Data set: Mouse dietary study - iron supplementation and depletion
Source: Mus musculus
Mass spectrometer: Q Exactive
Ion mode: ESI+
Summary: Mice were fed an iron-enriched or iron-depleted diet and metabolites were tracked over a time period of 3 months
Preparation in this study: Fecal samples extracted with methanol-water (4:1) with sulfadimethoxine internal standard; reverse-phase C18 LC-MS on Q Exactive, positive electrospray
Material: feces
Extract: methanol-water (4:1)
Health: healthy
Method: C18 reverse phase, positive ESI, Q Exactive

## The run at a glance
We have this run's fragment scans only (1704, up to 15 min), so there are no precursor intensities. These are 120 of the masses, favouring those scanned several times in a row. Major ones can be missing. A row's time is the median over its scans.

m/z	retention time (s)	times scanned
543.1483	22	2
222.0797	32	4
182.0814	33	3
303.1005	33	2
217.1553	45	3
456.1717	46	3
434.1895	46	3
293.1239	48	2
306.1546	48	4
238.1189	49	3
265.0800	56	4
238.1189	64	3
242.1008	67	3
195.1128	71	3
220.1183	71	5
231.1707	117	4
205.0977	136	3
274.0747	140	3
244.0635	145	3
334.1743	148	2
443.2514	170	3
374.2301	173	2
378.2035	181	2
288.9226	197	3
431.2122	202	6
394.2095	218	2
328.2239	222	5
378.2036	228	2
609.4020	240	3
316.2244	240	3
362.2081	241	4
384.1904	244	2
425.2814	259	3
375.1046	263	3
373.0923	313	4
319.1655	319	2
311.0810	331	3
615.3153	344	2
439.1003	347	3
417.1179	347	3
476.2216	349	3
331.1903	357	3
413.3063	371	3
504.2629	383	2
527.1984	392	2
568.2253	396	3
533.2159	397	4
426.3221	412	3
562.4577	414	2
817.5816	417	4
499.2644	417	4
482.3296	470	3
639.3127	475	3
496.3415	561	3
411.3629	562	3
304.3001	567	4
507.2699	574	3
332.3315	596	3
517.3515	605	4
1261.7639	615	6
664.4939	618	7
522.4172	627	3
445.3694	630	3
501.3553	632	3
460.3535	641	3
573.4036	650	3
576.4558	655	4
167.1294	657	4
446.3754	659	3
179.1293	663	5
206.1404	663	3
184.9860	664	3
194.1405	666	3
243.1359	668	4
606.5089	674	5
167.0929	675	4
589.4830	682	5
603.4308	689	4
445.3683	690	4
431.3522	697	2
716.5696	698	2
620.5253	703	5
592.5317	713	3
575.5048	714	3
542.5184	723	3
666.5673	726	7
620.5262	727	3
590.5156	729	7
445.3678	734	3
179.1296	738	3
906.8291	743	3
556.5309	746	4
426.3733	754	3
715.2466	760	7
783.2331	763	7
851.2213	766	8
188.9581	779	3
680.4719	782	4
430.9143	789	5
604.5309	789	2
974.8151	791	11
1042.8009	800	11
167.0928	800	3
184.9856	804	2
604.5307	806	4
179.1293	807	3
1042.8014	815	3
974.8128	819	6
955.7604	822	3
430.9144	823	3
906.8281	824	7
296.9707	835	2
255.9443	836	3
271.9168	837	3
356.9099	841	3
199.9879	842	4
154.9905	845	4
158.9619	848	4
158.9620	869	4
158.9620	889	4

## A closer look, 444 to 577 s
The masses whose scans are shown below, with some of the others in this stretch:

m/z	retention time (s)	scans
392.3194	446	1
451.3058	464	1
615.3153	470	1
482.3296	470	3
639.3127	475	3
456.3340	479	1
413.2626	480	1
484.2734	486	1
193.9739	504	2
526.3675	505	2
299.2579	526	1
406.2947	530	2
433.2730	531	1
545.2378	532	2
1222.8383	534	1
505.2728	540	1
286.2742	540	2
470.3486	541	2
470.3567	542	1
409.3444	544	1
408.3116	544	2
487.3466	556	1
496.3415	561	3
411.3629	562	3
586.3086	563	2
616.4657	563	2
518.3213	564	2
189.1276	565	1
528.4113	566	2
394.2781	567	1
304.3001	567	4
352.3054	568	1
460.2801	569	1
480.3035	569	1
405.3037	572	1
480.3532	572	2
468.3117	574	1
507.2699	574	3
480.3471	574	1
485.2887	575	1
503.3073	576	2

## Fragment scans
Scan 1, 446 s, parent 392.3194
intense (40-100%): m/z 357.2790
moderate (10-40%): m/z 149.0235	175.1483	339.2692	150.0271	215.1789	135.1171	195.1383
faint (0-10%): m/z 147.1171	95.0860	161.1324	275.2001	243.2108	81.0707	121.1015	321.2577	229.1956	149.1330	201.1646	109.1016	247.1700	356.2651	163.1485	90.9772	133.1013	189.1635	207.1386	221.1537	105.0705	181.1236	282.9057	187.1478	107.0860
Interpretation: Small ions: 163.1485 C12H19+, 161.1324 C12H17+, 149.1330 C11H17+, 147.1171 C11H15+, 135.1171 C10H15+, 133.1013 C10H13+, 121.1015 C9H13+, 109.1016 C8H13+, 95.0860 C7H11+, 81.0707 C6H9+. Formula: undetermined. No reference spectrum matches.

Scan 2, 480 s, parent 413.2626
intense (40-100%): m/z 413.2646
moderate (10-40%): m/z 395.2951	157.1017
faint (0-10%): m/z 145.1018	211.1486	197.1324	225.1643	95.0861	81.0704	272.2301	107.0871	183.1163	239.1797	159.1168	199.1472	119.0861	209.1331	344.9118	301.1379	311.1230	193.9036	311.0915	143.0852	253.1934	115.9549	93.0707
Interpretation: Small ions: 159.1168 C12H15+, 157.1017 C12H13+, 145.1018 C11H13+, 143.0852 C11H11+, 119.0861 C9H11+, 95.0861 C7H11+, 93.0707 C7H9+, 81.0704 C6H9+. Formula: undetermined. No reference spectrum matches.

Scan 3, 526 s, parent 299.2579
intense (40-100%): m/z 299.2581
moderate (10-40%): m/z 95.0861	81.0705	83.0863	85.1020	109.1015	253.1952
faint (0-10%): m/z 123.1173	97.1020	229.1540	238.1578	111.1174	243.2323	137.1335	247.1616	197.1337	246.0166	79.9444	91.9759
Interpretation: Tentatively the lipid MG 15:0 (C18H36O4, [M+H-H2O]+). (p = 0.61).
Annotated peaks: 299.2581 = precursor; 243.2323 = C15H31O2+ loss of C3H4O; 137.1335 = C10H17+; 123.1173 = C9H15+; 111.1174 = C8H15+; 109.1015 = C8H13+; 97.1020 = C7H13+; 95.0861 = C7H11+; 85.1020 = C6H13+; 83.0863 = C6H11+; 81.0705 = C6H9+

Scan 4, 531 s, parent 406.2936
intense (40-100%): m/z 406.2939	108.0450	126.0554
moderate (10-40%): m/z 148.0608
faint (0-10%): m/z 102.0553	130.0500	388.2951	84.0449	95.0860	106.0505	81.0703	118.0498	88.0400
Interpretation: Ion C24H40NO4+, likely [M+H]+ of C24H39NO4; structure open. (p = 0.85).
Annotated peaks: 406.2939 = precursor; 148.0608 = C5H10NO4+; 130.0500 = C5H8NO3+; 126.0554 = C6H8NO2+; 118.0498 = C4H8NO3+; 108.0450 = C6H6NO+; 106.0505 = C3H8NO3+; 102.0553 = C4H8NO2+; 95.0860 = C7H11+; 88.0400 = C3H6NO2+; 84.0449 = C4H6NO+; 81.0703 = C6H9+

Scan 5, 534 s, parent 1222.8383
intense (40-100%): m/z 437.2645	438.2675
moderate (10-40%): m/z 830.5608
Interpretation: Tentative composition C61H112N11O14+. (p = 0.82).
Candidates, with the chance of each: Trichopolyn V, CCCCCCCC(O)C(C)C(=O)N1CCCC1C(=O)NC(CC(C)CC(O)CC(=O)CC)C(=O)NC(C)C(=O)NC(C)(C)C(=O)NC(C)(C)C(=O)NC(C(=O)NC(C)C(=O)NC(C)(C)C(=O)NC(C)(C)C(=O)NC(C)CN(C)CCO)C(C)CC as [M+H]+ (0.11); CCC1NC(=O)C(CCC(=O)OC)C(O)N(C)C(=O)C(C(C)C)N(C)C(=O)C(CC(C)C)N(C)C(=O)C(CC(C)C)N(C)C(=O)CNC(=O)C(C)NC(=O)C(CC(C)C)N(C)C(=O)C(C(C)C)NC(=O)C(CC(C)C)N(C)C(=O)C(C)C(C)C1=O as [M+NH4]+ (0.05); other (0.84)

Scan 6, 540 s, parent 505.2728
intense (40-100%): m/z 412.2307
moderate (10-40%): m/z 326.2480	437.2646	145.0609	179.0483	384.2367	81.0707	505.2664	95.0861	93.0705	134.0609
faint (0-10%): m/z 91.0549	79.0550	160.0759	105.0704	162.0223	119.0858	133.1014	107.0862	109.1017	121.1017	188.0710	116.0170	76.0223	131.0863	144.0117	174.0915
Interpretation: Small ions: 145.0609 C5H9N2O3+, 133.1014 C10H13+, 121.1017 C9H13+, 119.0858 C9H11+, 109.1017 C8H13+, 107.0862 C8H11+, 105.0704 C8H9+, 95.0861 C7H11+, 93.0705 C7H9+, 91.0549 C7H7+, 81.0707 C6H9+, 79.0550 C6H7+. Tentative formulas, best first: C27H41N2O5S+, score 0.44. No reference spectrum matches.

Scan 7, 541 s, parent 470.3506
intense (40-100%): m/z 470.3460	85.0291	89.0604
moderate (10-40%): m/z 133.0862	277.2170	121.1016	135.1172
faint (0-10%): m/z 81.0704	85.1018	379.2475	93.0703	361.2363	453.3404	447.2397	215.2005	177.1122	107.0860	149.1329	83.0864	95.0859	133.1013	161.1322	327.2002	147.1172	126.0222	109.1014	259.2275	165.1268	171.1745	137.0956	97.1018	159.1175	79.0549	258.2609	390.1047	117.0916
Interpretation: Small ions: 161.1322 C12H17+, 149.1329 C11H17+, 147.1172 C11H15+, 135.1172 C10H15+, 133.1013 C10H13+, 133.0862 C6H13O3+, 121.1016 C9H13+, 109.1014 C8H13+, 107.0860 C8H11+, 95.0859 C7H11+, 93.0703 C7H9+, 89.0604 C4H9O2+, 85.1018 C6H13+, 85.0291 C4H5O2+, 83.0864 C6H11+, 81.0704 C6H9+. Formula: undetermined. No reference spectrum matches.

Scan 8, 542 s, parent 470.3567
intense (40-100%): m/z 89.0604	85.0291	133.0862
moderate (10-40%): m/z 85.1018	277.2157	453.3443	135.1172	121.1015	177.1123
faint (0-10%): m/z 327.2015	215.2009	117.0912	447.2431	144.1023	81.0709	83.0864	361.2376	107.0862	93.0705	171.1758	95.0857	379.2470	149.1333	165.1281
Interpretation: Small ions: 144.1023 C7H14NO2+, 135.1172 C10H15+, 133.0862 C6H13O3+, 121.1015 C9H13+, 117.0912 C6H13O2+, 107.0862 C8H11+, 93.0705 C7H9+, 89.0604 C4H9O2+, 85.1018 C6H13+, 85.0291 C4H5O2+, 83.0864 C6H11+. Formula: undetermined. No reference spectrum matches.

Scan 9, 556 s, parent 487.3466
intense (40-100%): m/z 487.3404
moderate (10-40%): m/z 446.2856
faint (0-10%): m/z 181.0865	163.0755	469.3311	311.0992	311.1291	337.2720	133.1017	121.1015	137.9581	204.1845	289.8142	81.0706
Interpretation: Small ions: 133.1017 C10H13+, 121.1015 C9H13+, 81.0706 C6H9+. Formula: undetermined. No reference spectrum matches.

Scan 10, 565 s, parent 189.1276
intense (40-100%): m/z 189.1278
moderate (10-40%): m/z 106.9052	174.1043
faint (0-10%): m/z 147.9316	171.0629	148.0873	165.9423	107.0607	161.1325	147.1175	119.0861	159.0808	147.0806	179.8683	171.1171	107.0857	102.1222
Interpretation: Tentative composition C13H17O+. This spectrum alone may not be enough to confirm it.

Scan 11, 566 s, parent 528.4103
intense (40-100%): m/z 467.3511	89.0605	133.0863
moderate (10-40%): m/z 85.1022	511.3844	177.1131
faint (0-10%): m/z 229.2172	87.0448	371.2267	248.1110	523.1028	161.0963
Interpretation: Composition C26H58NO9+; not identified further. (p = 1.00).
Annotated peaks: 511.3844 = C26H55O9+ loss of NH3; 371.2267 = C16H35O9+; 229.2172 = C14H29O2+; 177.1131 = C8H17O4+; 161.0963 = C11H13O+; 133.0863 = C6H13O3+; 89.0605 = C4H9O2+; 87.0448 = C4H7O2+; 85.1022 = C6H13+

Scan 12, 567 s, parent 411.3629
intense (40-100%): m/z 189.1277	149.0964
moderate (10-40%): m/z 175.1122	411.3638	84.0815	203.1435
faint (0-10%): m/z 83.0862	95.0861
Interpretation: Small ions: 149.0964 C10H13O+, 84.0815 C5H10N+. Formula: undetermined. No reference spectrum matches.

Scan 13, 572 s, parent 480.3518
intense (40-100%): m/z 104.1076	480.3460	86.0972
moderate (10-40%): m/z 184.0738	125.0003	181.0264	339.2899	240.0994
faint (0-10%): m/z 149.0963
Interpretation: Small ions: 104.1076 C5H14NO+, 86.0972 C5H12N+. Formula: undetermined. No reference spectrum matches.

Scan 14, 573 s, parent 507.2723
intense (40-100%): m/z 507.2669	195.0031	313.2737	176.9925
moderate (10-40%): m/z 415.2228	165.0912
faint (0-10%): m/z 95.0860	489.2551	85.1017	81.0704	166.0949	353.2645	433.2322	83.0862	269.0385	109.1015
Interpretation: Small ions: 95.0860 C7H11+, 85.1017 C6H13+, 83.0862 C6H11+, 81.0704 C6H9+. Formula: undetermined. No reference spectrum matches.

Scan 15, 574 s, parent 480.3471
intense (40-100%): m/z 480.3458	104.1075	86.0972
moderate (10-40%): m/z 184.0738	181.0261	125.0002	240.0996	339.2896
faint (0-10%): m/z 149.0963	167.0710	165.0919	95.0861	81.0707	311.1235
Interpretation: Tentative composition C24H51NO6P+. A better scan would help confirm this. (p = 0.72).
Annotated peaks: 480.3458 = precursor; 339.2896 = C21H39O3+; 240.0996 = C8H19NO5P+; 184.0738 = C5H15NO4P+; 181.0261 = C5H10O5P+; 167.0710 = C9H11O3+; 165.0919 = C10H13O2+; 149.0963 = C10H13O+; 125.0002 = C2H6O4P+; 104.1075 = C5H14NO+; 95.0861 = C7H11+; 86.0972 = C5H12N+; 81.0707 = C6H9+

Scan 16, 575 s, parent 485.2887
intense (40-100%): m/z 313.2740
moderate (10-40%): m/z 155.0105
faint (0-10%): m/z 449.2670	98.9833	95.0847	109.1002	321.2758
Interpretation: Likely the lipid LPG 16:0 (C22H45O9P, [M+H]+). Another ion of the same compound would help confirm this. (p = 0.86).
Annotated peaks: 449.2670 = C22H42O7P+ loss of 2 H2O; 313.2740 = C19H37O3+; 155.0105 = C3H8O5P+

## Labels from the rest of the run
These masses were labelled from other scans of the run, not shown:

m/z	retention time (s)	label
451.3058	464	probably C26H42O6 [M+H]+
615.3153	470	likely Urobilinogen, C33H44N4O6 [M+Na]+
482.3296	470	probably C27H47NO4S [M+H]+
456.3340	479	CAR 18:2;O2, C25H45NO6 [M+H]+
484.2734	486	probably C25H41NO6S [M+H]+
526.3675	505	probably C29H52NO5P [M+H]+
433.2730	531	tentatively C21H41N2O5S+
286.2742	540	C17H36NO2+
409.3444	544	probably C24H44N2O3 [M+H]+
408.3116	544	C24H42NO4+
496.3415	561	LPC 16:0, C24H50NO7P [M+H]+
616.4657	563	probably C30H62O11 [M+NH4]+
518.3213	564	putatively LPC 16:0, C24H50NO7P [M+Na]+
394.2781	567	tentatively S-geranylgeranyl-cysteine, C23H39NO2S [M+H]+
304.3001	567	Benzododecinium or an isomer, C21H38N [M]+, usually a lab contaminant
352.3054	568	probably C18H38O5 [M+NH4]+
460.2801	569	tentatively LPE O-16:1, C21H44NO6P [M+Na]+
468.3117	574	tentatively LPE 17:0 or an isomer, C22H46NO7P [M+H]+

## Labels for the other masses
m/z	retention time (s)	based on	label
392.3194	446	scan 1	no label
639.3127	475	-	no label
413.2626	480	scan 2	no label
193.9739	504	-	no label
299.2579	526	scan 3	tentatively MG 15:0, C18H36O4 [M+H-H2O]+
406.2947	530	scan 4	probably C24H39NO4 [M+H]+
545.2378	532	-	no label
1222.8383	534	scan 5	tentatively C61H112N11O14+
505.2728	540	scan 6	no label
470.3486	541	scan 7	no label
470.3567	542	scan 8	no label
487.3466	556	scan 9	no label
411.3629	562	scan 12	no label
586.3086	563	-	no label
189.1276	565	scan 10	tentatively C13H17O+
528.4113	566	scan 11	C26H58NO9+
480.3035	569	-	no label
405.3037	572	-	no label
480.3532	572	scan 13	no label
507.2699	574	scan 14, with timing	probably [M+Na]+ of the molecule that gives 485.2887 (likely LPG 16:0)
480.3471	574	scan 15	tentatively C24H51NO6P+
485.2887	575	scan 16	likely LPG 16:0, C22H45O9P [M+H]+
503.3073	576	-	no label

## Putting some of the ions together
- At 575 s, 2 masses probably come from one molecule, likely LPG 16:0 (C22H45O9P): 485.2887 [M+H]+ and 507.2699 [M+Na]+.